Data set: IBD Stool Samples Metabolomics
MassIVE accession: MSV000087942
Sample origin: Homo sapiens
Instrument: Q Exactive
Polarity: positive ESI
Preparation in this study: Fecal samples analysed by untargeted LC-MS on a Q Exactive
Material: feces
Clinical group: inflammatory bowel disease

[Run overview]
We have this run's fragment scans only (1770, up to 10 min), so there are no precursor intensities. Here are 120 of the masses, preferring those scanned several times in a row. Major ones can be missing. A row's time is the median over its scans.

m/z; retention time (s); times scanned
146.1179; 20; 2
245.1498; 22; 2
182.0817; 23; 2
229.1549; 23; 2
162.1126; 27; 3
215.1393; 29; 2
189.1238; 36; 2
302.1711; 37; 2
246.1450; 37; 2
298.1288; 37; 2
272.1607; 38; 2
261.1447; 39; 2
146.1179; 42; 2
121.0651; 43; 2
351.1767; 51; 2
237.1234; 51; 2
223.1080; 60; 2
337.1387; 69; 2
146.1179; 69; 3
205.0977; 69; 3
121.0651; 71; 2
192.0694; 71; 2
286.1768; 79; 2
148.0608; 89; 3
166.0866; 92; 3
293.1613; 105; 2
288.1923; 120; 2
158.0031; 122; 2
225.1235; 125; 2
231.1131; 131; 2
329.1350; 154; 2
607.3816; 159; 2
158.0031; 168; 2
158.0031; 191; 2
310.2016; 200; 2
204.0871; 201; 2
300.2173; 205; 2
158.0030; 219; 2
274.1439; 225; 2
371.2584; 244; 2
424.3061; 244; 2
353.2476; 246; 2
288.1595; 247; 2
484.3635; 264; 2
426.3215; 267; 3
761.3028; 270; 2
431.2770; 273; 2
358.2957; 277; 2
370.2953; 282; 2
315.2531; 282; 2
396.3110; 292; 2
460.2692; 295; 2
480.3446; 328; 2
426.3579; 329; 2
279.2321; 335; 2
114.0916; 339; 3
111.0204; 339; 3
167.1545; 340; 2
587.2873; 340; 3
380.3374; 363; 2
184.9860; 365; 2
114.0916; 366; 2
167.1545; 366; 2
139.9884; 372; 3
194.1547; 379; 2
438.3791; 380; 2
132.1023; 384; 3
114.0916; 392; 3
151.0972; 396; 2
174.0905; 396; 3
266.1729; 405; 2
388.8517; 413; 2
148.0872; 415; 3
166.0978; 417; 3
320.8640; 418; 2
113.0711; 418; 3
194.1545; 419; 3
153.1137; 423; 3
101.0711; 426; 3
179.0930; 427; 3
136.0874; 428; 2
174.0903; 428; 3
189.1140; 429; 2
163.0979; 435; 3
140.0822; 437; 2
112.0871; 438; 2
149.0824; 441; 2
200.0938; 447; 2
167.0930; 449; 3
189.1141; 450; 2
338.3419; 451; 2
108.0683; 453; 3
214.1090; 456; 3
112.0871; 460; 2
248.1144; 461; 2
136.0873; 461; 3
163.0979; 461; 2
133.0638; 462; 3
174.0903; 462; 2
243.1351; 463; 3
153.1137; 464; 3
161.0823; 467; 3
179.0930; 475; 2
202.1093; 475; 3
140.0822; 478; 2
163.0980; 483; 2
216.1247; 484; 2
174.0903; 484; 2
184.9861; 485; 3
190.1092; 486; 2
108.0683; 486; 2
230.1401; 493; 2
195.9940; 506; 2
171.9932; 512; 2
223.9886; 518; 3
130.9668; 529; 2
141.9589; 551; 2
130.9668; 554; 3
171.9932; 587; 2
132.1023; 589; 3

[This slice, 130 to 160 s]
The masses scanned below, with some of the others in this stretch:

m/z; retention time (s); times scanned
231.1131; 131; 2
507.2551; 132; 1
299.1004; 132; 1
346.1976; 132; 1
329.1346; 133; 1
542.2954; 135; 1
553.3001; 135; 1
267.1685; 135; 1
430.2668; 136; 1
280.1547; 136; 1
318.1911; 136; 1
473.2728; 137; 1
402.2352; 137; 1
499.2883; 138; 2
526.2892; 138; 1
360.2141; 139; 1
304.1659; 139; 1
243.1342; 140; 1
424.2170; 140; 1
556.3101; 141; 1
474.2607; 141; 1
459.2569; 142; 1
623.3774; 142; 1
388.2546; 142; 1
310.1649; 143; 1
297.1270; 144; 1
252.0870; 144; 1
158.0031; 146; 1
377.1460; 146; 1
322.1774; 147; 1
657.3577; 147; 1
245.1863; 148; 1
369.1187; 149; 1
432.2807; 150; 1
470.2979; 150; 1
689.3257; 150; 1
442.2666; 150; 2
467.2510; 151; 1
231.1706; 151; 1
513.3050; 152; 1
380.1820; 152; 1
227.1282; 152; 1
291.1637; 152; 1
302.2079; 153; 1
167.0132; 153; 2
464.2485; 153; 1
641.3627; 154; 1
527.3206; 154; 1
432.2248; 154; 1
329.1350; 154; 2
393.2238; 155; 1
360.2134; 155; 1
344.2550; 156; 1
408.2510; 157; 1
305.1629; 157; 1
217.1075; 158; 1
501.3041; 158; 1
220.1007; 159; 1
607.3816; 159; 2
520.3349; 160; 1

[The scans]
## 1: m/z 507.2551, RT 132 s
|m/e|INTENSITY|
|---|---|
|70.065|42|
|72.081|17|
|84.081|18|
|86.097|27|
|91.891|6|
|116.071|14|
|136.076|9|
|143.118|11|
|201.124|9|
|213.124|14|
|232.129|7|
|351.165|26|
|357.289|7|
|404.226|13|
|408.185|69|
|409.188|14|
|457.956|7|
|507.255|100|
Ion C21H36N6NaO7+, likely [M+Na]+ of C21H36N6O7; structure open. This ion alone may not settle the call. Estimated probability 0.75.
Peaks:
  70.065 = C4H8N+
  72.081 = C4H10N+
  84.081 = C5H10N+
  86.097 = C5H12N+
  116.071 = C5H10NO2+
  136.076 = C8H10NO+
  143.118 = C7H15N2O+
  201.124 = C9H17N2O3+
  213.124 = C10H17N2O3+
  351.165 = C14H24N4NaO5+
  404.226 = C18H31N5NaO4+
  408.185 = C16H27N5NaO6+ (loss of C5H9NO)
  507.255 = C21H36N6NaO7+ precursor

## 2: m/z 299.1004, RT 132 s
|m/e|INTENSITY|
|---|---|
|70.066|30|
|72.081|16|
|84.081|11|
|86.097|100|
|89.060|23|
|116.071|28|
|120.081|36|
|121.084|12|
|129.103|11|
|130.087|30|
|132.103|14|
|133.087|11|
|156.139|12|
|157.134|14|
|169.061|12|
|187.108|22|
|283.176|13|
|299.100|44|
Ion C14H16N2NaO4+, likely [M+Na]+ of C14H16N2O4; structure open. Estimated probability 0.80. Likely class: Carboxylic acids and derivatives. This ion alone may not settle the call.
Peaks:
  70.066 = C4H8N+
  72.081 = C4H10N+
  84.081 = C5H10N+
  86.097 = C5H12N+
  116.071 = C5H10NO2+
  120.081 = C8H10N+
  129.103 = C6H13N2O+
  130.087 = C6H12NO2+
  169.061 = C7H9N2O3+
  299.100 = C14H16N2NaO4+ precursor

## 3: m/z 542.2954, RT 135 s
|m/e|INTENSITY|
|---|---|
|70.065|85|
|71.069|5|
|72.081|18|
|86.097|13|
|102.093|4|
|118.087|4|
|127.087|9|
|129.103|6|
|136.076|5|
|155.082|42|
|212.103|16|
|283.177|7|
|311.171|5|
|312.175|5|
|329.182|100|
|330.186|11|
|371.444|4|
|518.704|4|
Low-mass fragments fit 155.082 C7H11N2O2+, 129.103 C6H13N2O+, 127.087 C6H11N2O+, 86.097 C5H12N+, 72.081 C4H10N+, 70.065 C4H8N+. Commonly read as 70.065 (proline immonium), though other structures fit.

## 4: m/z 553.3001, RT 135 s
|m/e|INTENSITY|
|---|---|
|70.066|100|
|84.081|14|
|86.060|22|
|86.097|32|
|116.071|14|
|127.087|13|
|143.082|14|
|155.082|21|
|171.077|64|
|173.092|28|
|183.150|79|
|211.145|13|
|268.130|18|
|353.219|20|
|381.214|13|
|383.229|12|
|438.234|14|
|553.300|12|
Ion C25H41N6O8+, likely [M+H]+ of C25H40N6O8; structure open. Estimated probability 0.86.
Peaks:
  70.066 = C4H8N+
  84.081 = C5H10N+
  86.060 = C4H8NO+
  86.097 = C5H12N+
  116.071 = C5H10NO2+
  127.087 = C6H11N2O+
  143.082 = C6H11N2O2+
  155.082 = C7H11N2O2+
  171.077 = C7H11N2O3+
  173.092 = C7H13N2O3+
  183.150 = C10H19N2O+
  211.145 = C11H19N2O2+
  268.130 = C12H18N3O4+
  381.214 = C18H29N4O5+
  383.229 = C18H31N4O5+
  438.234 = C20H32N5O6+
  553.300 = C25H41N6O8+ precursor

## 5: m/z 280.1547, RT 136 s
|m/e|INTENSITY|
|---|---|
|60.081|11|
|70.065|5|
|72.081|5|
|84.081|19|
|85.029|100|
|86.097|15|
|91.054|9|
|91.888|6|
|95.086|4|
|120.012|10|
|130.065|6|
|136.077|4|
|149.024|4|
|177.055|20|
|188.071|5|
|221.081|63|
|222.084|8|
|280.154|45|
The ion is C15H22NO4+. Estimated probability 1.00.
Peaks:
  60.081 = C3H10N+
  70.065 = C4H8N+
  72.081 = C4H10N+
  84.081 = C5H10N+
  85.029 = C4H5O2+
  86.097 = C5H12N+
  91.054 = C7H7+
  95.086 = C7H11+
  130.065 = C9H8N+
  136.077 = C8H10NO+
  149.024 = C8H5O3+
  177.055 = C10H9O3+
  221.081 = C12H13O4+ (loss of C3H9N)
  280.154 = C15H22NO4+ precursor

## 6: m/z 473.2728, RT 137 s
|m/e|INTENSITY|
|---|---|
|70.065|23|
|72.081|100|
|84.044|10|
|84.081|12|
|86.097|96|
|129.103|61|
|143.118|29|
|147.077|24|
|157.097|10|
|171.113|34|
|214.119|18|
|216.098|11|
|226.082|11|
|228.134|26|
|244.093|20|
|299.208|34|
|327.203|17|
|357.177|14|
Best ion formula, uncertain: C20H37N6O7+. Estimated probability 0.55.
Candidates for C20H36N6O7 [M+H]+, with the chance of each:
  CC(C)CC(NC(=O)CN)C(=O)NCC(=O)NC(C(=O)NCC(=O)NC(C)C(=O)O)C(C)C (in silico) (10%)
  something else (90%)
Peaks:
  70.065 = C4H8N+
  72.081 = C4H10N+
  84.044 = C4H6NO+
  84.081 = C5H10N+
  86.097 = C5H12N+
  129.103 = C6H13N2O+
  143.118 = C7H15N2O+
  147.077 = C5H11N2O3+
  157.097 = C7H13N2O2+
  171.113 = C8H15N2O2+
  214.119 = C9H16N3O3+
  216.098 = C8H14N3O4+
  226.082 = C9H12N3O4+
  228.134 = C10H18N3O3+
  244.093 = C9H14N3O5+
  299.208 = C14H27N4O3+
  327.203 = C15H27N4O4+
  357.177 = C15H25N4O6+

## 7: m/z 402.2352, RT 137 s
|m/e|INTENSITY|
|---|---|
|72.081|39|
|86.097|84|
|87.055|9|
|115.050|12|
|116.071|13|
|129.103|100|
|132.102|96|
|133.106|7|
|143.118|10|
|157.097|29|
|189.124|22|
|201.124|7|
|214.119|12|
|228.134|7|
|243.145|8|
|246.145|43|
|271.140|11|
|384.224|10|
Ion C17H32N5O6+, likely [M+H]+ of C17H31N5O6; structure open. Estimated probability 0.92.
Candidates for C17H31N5O6 [M+H]+, with the chance of each:
  CC(C)CC(NC(=O)CNC(=O)CNC(=O)C(NC(=O)CN)C(C)C)C(=O)O (in silico) (19%)
  something else (81%)
Peaks:
  72.081 = C4H10N+
  86.097 = C5H12N+
  87.055 = C3H7N2O+
  115.050 = C4H7N2O2+
  116.071 = C5H10NO2+
  129.103 = C6H13N2O+
  132.102 = C6H14NO2+
  143.118 = C7H15N2O+
  157.097 = C7H13N2O2+
  189.124 = C8H17N2O3+
  201.124 = C9H17N2O3+
  214.119 = C9H16N3O3+
  228.134 = C10H18N3O3+
  243.145 = C10H19N4O3+
  246.145 = C10H20N3O4+
  271.140 = C11H19N4O4+
  384.224 = C17H30N5O5+ (loss of H2O)

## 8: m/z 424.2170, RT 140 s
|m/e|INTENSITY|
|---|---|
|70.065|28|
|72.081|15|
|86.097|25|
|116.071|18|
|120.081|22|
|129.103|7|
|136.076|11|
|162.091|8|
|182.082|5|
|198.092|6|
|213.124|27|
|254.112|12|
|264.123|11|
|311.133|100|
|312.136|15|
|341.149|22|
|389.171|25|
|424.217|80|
Appears at about the same time as scan 7, and the two masses fit one molecule, C17H31N5O6, as [M+H]+ there and [M+Na]+ here. From this scan alone: Low-mass fragments fit 136.076 C8H10NO+, 129.103 C6H13N2O+, 120.081 C8H10N+, 116.071 C5H10NO2+, 86.097 C5H12N+, 72.081 C4H10N+, 70.065 C4H8N+. Commonly read as 120.081 (phenylalanine immonium), 86.097 (leucine or isoleucine immonium), 70.065 (proline immonium), though other structures fit.

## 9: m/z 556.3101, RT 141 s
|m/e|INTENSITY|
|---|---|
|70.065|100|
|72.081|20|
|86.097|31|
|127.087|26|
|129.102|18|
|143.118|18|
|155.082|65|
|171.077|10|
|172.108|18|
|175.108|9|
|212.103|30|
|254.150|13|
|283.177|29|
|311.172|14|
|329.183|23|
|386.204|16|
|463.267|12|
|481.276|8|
Ion C24H42N7O8+, likely [M+H]+ of C24H41N7O8; structure open. A better scan would help confirm this. Estimated probability 0.81.
Candidates for C24H41N7O8 [M+H]+, with the chance of each:
  CCC(C)C(NC(=O)C(N)CC(N)=O)C(=O)NC(C(=O)N1CCCC1C(=O)NC(CC(N)=O)C(=O)O)C(C)C (in silico) (9%)
  CC(C)CC(NC(=O)C(N)CC(N)=O)C(=O)NC(C(=O)N1CCCC1C(=O)NC(CC(N)=O)C(=O)O)C(C)C (in silico) (3%)
  something else (88%)
Peaks:
  70.065 = C4H8N+
  72.081 = C4H10N+
  86.097 = C5H12N+
  127.087 = C6H11N2O+
  129.102 = C6H13N2O+
  143.118 = C7H15N2O+
  155.082 = C7H11N2O2+
  171.077 = C7H11N2O3+
  172.108 = C7H14N3O2+
  175.108 = C7H15N2O3+
  212.103 = C9H14N3O3+
  254.150 = C12H20N3O3+
  283.177 = C13H23N4O3+
  311.172 = C14H23N4O4+
  329.183 = C14H25N4O5+
  386.204 = C16H28N5O6+
  463.267 = C22H35N6O5+ (loss of C2H7NO3)

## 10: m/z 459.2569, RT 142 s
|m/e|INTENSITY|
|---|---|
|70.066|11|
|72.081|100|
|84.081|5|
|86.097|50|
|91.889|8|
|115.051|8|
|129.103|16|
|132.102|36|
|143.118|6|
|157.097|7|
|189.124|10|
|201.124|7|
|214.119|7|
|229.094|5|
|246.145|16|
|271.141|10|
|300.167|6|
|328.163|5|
Best ion formula, uncertain: C19H35N6O7+. Estimated probability 0.56.
Peaks:
  70.066 = C4H8N+
  72.081 = C4H10N+
  84.081 = C5H10N+
  86.097 = C5H12N+
  115.051 = C4H7N2O2+
  129.103 = C6H13N2O+
  132.102 = C6H14NO2+
  143.118 = C7H15N2O+
  157.097 = C7H13N2O2+
  189.124 = C8H17N2O3+
  201.124 = C9H17N2O3+
  214.119 = C9H16N3O3+
  229.094 = C8H13N4O4+
  246.145 = C10H20N3O4+
  271.141 = C11H19N4O4+
  300.167 = C12H22N5O4+
  328.163 = C13H22N5O5+

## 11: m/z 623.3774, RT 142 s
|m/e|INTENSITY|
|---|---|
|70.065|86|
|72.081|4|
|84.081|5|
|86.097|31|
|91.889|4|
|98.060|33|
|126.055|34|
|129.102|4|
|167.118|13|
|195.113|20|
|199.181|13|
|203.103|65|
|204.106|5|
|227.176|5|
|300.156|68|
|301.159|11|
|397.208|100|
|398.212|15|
Ion C30H51N6O8+, likely [M+H]+ of C30H50N6O8; structure open. Estimated probability 0.96.
Peaks:
  70.065 = C4H8N+
  72.081 = C4H10N+
  84.081 = C5H10N+
  86.097 = C5H12N+
  98.060 = C5H8NO+
  126.055 = C6H8NO2+
  167.118 = C9H15N2O+
  195.113 = C10H15N2O2+
  199.181 = C11H23N2O+
  203.103 = C8H15N2O4+
  227.176 = C12H23N2O2+
  300.156 = C13H22N3O5+
  397.208 = C18H29N4O6+

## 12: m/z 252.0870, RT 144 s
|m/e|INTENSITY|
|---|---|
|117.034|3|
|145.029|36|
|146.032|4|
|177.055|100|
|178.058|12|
The ion is C12H14NO5+. Estimated probability 0.99.
Peaks:
  145.029 = C9H5O2+
  177.055 = C10H9O3+ (loss of C2H5NO2)

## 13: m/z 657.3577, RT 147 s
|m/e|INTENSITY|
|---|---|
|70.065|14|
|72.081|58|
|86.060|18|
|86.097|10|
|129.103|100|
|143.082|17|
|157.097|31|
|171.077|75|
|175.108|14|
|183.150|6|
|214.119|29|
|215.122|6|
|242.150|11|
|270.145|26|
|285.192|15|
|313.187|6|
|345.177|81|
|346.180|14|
Best ion formula, uncertain: C28H49N8O10+. Estimated probability 0.66.
Peaks:
  70.065 = C4H8N+
  72.081 = C4H10N+
  86.060 = C4H8NO+
  86.097 = C5H12N+
  129.103 = C6H13N2O+
  143.082 = C6H11N2O2+
  157.097 = C7H13N2O2+
  171.077 = C7H11N2O3+
  175.108 = C7H15N2O3+
  183.150 = C10H19N2O+
  214.119 = C9H16N3O3+
  242.150 = C11H20N3O3+
  270.145 = C12H20N3O4+
  285.192 = C13H25N4O3+

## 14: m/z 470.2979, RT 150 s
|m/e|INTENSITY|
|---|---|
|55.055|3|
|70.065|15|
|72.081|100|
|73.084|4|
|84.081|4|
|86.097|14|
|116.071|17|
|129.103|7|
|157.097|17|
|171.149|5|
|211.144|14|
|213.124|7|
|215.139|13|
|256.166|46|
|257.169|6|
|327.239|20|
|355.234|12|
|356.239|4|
Best ion formula, uncertain: C22H40N5O6+. Estimated probability 0.80.
Peaks:
  70.065 = C4H8N+
  72.081 = C4H10N+
  86.097 = C5H12N+
  116.071 = C5H10NO2+
  129.103 = C6H13N2O+
  157.097 = C7H13N2O2+
  171.149 = C9H19N2O+
  211.144 = C11H19N2O2+
  213.124 = C10H17N2O3+
  215.139 = C10H19N2O3+
  256.166 = C12H22N3O3+
  327.239 = C16H31N4O3+
  355.234 = C17H31N4O4+

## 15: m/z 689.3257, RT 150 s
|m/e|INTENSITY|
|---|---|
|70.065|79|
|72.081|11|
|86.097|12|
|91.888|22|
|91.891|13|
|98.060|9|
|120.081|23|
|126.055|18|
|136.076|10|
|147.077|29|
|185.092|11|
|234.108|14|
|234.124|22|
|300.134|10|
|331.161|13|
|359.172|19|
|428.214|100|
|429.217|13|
Ion C31H45N8O10+, likely [M+H]+ of C31H44N8O10; structure open. Estimated probability 0.93.
Peaks:
  70.065 = C4H8N+
  72.081 = C4H10N+
  86.097 = C5H12N+
  98.060 = C5H8NO+
  120.081 = C8H10N+
  126.055 = C6H8NO2+
  136.076 = C8H10NO+
  147.077 = C5H11N2O3+
  185.092 = C8H13N2O3+
  234.108 = C8H16N3O5+
  234.124 = C12H16N3O2+
  428.214 = C18H30N5O7+

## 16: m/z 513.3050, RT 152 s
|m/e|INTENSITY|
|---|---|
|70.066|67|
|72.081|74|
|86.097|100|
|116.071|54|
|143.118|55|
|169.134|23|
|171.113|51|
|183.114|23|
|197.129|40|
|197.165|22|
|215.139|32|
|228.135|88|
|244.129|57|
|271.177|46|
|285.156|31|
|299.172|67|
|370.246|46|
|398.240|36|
Low-mass fragments fit 171.113 C8H15N2O2+, 169.134 C9H17N2O+, 143.118 C7H15N2O+, 116.071 C5H10NO2+, 86.097 C5H12N+, 72.081 C4H10N+, 70.066 C4H8N+. Commonly read as 86.097 (leucine or isoleucine immonium), 70.066 (proline immonium), though other structures fit.

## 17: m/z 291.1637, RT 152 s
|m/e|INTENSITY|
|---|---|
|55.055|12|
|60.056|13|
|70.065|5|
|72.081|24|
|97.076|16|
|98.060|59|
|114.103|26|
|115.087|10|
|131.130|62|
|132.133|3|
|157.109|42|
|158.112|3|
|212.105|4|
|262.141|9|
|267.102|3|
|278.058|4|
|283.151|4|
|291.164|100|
Low-mass fragments fit 131.130 C5H15N4+, 114.103 C5H12N3+, 97.076 C5H9N2+, 72.081 C4H10N+, 70.065 C4H8N+, 55.055 C4H7+.

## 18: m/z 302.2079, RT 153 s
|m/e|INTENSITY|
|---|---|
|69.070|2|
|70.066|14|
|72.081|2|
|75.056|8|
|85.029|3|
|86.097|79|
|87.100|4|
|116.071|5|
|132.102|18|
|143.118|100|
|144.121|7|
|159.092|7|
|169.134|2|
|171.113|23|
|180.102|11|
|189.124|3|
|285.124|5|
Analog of Gly-Ile (CCC(C)C(NC(=O)CN)C(=O)O); mass difference +113.0841, +C6H11NO. 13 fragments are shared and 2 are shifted. So [M+H]+ of C14H27N3O4. The scaffold is a hypothesis.
Peaks:
  69.070 = C5H9+
  70.066 = C4H8N+
  72.081 = C4H10N+
  75.056 = C2H7N2O+
  86.097 = C5H12N+
  116.071 = C5H10NO2+
  132.102 = C6H14NO2+
  143.118 = C7H15N2O+
  169.134 = C9H17N2O+
  171.113 = C8H15N2O2+
  189.124 = C8H17N2O3+

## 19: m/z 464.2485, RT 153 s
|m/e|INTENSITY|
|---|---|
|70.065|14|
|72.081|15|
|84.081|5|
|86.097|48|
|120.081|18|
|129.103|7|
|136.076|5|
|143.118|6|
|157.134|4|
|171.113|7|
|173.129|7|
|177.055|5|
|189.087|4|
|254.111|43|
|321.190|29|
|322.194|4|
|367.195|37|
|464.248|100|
Ion C20H35N5NaO6+, likely [M+Na]+ of C20H35N5O6; structure open. This ion alone may not settle the call. Estimated probability 0.89.
Peaks:
  70.065 = C4H8N+
  72.081 = C4H10N+
  84.081 = C5H10N+
  86.097 = C5H12N+
  120.081 = C8H10N+
  129.103 = C6H13N2O+
  136.076 = C8H10NO+
  143.118 = C7H15N2O+
  157.134 = C8H17N2O+
  171.113 = C8H15N2O2+
  173.129 = C8H17N2O2+
  177.055 = C10H9O3+
  189.087 = C7H13N2O4+
  254.111 = C9H17N3NaO4+
  321.190 = C14H26N4NaO3+
  367.195 = C15H28N4NaO5+ (loss of C5H7NO)
  464.248 = C20H35N5NaO6+ precursor

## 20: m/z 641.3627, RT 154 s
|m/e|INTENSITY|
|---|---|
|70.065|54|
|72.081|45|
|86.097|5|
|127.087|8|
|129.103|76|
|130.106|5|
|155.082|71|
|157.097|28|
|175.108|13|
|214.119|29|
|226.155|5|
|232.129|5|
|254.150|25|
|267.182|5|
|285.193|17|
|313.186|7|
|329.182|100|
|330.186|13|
Tentatively CC(C)C(NC(=O)CN)C(=O)NCC(=O)NC(C(=O)N1CCCC1C(=O)NCC(=O)NC(C(=O)NCC(=O)O)C(C)C)C(C)C or a related isomer (C28H48N8O9, [M+H]+). Estimated probability 0.57.
Peaks:
  70.065 = C4H8N+
  72.081 = C4H10N+
  86.097 = C5H12N+
  127.087 = C6H11N2O+
  129.103 = C6H13N2O+
  155.082 = C7H11N2O2+
  157.097 = C7H13N2O2+
  175.108 = C7H15N2O3+
  214.119 = C9H16N3O3+
  226.155 = C11H20N3O2+
  232.129 = C9H18N3O4+
  254.150 = C12H20N3O3+
  285.193 = C13H25N4O3+

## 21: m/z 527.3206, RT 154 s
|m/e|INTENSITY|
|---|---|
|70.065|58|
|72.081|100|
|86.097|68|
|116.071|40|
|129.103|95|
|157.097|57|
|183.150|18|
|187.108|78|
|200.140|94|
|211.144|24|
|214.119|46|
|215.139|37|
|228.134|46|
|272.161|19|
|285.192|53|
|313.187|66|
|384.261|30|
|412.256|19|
Ion C24H43N6O7+, likely [M+H]+ of C24H42N6O7; structure open. A better scan would help confirm this. Estimated probability 0.74.
Peaks:
  70.065 = C4H8N+
  72.081 = C4H10N+
  86.097 = C5H12N+
  116.071 = C5H10NO2+
  129.103 = C6H13N2O+
  157.097 = C7H13N2O2+
  183.150 = C10H19N2O+
  187.108 = C8H15N2O3+
  200.140 = C9H18N3O2+
  211.144 = C11H19N2O2+
  214.119 = C9H16N3O3+
  215.139 = C10H19N2O3+
  228.134 = C10H18N3O3+
  272.161 = C12H22N3O4+
  285.192 = C13H25N4O3+
  313.187 = C14H25N4O4+
  384.261 = C18H34N5O4+
  412.256 = C19H34N5O5+

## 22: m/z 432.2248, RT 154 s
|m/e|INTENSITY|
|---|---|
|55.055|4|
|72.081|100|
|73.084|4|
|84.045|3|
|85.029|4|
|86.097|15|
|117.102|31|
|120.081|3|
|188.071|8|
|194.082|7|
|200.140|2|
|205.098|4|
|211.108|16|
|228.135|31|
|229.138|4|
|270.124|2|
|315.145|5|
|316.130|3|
Likely CC(C)C(N)C(=O)NC(CCC(N)=O)C(=O)NC(Cc1c[nH]c2ccccc12)C(=O)O or a close isomer (C21H29N5O5, [M+H]+). Estimated probability 0.72.
Peaks:
  55.055 = C4H7+
  72.081 = C4H10N+
  86.097 = C5H12N+
  117.102 = C5H13N2O+
  188.071 = C11H10NO2+
  194.082 = C10H12NO3+
  211.108 = C10H15N2O3+
  228.135 = C10H18N3O3+
  315.145 = C16H19N4O3+

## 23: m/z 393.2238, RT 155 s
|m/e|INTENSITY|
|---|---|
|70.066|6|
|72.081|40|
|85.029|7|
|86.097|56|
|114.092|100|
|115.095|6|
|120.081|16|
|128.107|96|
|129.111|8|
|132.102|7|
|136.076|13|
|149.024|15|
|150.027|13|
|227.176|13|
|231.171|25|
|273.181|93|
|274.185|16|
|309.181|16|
Ion C17H33N2O8+, likely [M+H]+ of C17H32N2O8; structure open. Estimated probability 0.85.
Peaks:
  70.066 = C4H8N+
  72.081 = C4H10N+
  85.029 = C4H5O2+
  86.097 = C5H12N+
  114.092 = C6H12NO+
  120.081 = C8H10N+
  128.107 = C7H14NO+
  132.102 = C6H14NO2+
  136.076 = C8H10NO+
  149.024 = C8H5O3+
  227.176 = C12H23N2O2+
  231.171 = C11H23N2O3+
  273.181 = C13H25N2O4+
  309.181 = C16H25N2O4+

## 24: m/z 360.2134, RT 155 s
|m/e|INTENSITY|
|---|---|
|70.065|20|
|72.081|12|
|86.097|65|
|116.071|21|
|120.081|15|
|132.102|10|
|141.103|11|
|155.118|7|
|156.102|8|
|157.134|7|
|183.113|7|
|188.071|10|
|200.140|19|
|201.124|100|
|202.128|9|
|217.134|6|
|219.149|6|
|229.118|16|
Tentatively Asp-Ile-Ile, CCC(C)C(NC(=O)C(NC(=O)C(N)CC(=O)O)C(C)CC)C(=O)O or a related isomer (C16H29N3O6, [M+H]+). Estimated probability 0.50.
Peaks:
  70.065 = C4H8N+
  72.081 = C4H10N+
  86.097 = C5H12N+
  116.071 = C5H10NO2+
  120.081 = C8H10N+
  132.102 = C6H14NO2+
  141.103 = C7H13N2O+
  155.118 = C8H15N2O+
  156.102 = C8H14NO2+
  157.134 = C8H17N2O+
  183.113 = C9H15N2O2+
  188.071 = C11H10NO2+
  200.140 = C9H18N3O2+
  201.124 = C9H17N2O3+
  217.134 = C13H17N2O+
  219.149 = C13H19N2O+
  229.118 = C10H17N2O4+

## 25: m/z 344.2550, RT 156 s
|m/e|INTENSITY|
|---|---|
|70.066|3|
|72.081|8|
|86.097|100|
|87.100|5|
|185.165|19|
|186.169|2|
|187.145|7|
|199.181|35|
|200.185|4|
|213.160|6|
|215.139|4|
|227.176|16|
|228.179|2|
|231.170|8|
Ion C17H34N3O4+, likely [M+H]+ of C17H33N3O4; structure open. Estimated probability 0.97.
Candidates for C17H33N3O4 [M+H]+, with the chance of each:
  Leu-Leu-Val, CC(C)CC(N)C(=O)NC(CC(C)C)C(=O)NC(C(=O)O)C(C)C (5%)
  Ile-Leu-Val, CCC(C)C(N)C(=O)NC(CC(C)C)C(=O)NC(C(=O)O)C(C)C (3%)
  Leu-Ile-Val, CCC(C)C(NC(=O)C(N)CC(C)C)C(=O)NC(C(=O)O)C(C)C (3%)
  something else (89%)
Peaks:
  72.081 = C4H10N+
  86.097 = C5H12N+
  185.165 = C10H21N2O+
  187.145 = C9H19N2O2+
  199.181 = C11H23N2O+
  213.160 = C11H21N2O2+
  215.139 = C10H19N2O3+
  227.176 = C12H23N2O2+
  231.170 = C11H23N2O3+

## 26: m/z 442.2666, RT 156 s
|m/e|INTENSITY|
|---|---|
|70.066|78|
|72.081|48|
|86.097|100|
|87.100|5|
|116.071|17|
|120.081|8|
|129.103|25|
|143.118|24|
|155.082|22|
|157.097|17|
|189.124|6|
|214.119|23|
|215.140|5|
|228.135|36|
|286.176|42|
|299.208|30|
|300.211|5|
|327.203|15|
Elutes with scan 19, and together they fit one molecule, C20H35N5O6, as [M+Na]+ there and [M+H]+ here. The ion is then C20H36N5O6+.
Peaks:
  70.066 = C4H8N+
  72.081 = C4H10N+
  86.097 = C5H12N+
  116.071 = C5H10NO2+
  120.081 = C8H10N+
  129.103 = C6H13N2O+
  143.118 = C7H15N2O+
  155.082 = C7H11N2O2+
  157.097 = C7H13N2O2+
  189.124 = C8H17N2O3+
  214.119 = C9H16N3O3+
  215.140 = C10H19N2O3+
  228.135 = C10H18N3O3+
  286.176 = C13H24N3O4+
  299.208 = C14H27N4O3+
  327.203 = C15H27N4O4+

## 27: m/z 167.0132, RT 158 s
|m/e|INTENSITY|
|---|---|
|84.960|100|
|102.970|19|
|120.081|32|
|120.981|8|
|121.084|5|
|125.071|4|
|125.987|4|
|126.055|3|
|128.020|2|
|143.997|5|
Reads as calcium adduct ion (CaC5H7N2O2+). Estimated probability 0.86.

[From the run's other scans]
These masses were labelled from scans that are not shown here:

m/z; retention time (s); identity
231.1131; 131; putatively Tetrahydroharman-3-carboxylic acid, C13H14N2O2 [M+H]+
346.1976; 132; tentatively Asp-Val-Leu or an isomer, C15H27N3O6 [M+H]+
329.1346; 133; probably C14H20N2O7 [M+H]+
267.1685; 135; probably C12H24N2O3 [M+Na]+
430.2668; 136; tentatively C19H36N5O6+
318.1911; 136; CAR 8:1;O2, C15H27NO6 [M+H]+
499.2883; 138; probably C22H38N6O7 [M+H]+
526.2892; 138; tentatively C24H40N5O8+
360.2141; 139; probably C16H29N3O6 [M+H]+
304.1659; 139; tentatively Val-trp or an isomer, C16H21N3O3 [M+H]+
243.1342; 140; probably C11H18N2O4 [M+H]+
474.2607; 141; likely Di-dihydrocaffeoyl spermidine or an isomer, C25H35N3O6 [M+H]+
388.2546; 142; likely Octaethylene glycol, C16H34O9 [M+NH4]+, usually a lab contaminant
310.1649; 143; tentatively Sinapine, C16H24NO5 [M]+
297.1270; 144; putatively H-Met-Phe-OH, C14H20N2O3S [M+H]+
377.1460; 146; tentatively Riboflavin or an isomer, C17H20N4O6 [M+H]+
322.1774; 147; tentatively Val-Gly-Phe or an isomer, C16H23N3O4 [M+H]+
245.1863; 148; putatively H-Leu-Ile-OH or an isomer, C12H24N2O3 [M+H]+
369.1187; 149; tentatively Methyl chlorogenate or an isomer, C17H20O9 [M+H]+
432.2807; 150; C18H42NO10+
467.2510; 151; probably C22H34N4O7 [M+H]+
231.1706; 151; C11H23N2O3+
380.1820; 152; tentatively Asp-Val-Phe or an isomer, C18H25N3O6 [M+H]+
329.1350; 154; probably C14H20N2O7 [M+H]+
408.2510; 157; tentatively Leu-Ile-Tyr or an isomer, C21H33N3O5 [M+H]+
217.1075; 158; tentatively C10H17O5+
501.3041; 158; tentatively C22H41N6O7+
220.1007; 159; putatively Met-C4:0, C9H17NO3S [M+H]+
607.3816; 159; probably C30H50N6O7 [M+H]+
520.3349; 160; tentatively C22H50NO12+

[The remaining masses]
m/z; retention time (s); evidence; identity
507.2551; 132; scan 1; probably C21H36N6O7 [M+Na]+
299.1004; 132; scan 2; probably C14H16N2O4 [M+Na]+
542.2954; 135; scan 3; unknown
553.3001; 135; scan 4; probably C25H40N6O8 [M+H]+
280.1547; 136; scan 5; C15H22NO4+
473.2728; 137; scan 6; tentatively C20H37N6O7+
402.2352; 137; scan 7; probably C17H31N5O6 [M+H]+
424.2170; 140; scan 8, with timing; probably [M+Na]+ of the molecule that gives 402.2352 (C17H31N5O6)
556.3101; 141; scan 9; probably C24H41N7O8 [M+H]+
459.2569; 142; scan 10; tentatively C19H35N6O7+
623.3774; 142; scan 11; probably C30H50N6O8 [M+H]+
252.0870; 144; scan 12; C12H14NO5+
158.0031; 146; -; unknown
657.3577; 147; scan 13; tentatively C28H49N8O10+
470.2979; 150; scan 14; tentatively C22H40N5O6+
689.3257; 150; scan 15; probably C31H44N8O10 [M+H]+
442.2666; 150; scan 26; probably C20H35N5O6 [M+H]+
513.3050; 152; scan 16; unknown
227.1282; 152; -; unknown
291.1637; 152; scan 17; unknown
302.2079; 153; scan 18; probably C14H27N3O4 [M+H]+
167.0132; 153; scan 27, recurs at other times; probably a calcium adduct ion (perhaps background, or a peak's tail)
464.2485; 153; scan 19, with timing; probably [M+Na]+ of the molecule that gives 442.2666 (C20H35N5O6)
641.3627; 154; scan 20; tentatively CC(C)C(NC(=O)CN)C(=O)NCC(=O)NC(C(=O)N1CCCC1C(=O)NCC(=O)NC(C(=O)NCC(=O)O)C(C)C)C(C)C or an isomer, C28H48N8O9 [M+H]+
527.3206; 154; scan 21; probably C24H42N6O7 [M+H]+
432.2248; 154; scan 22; likely CC(C)C(N)C(=O)NC(CCC(N)=O)C(=O)NC(Cc1c[nH]c2ccccc12)C(=O)O or an isomer, C21H29N5O5 [M+H]+
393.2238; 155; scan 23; probably C17H32N2O8 [M+H]+
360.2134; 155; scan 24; tentatively Asp-Ile-Ile or an isomer, C16H29N3O6 [M+H]+
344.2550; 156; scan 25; probably C17H33N3O4 [M+H]+
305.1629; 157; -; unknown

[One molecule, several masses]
- At 137 s, 2 masses probably come from one molecule, C17H31N5O6: 402.2352 [M+H]+ and 424.2170 [M+Na]+.
- At 150 s, 2 masses probably come from one molecule, C20H35N5O6: 442.2666 [M+H]+ and 464.2485 [M+Na]+.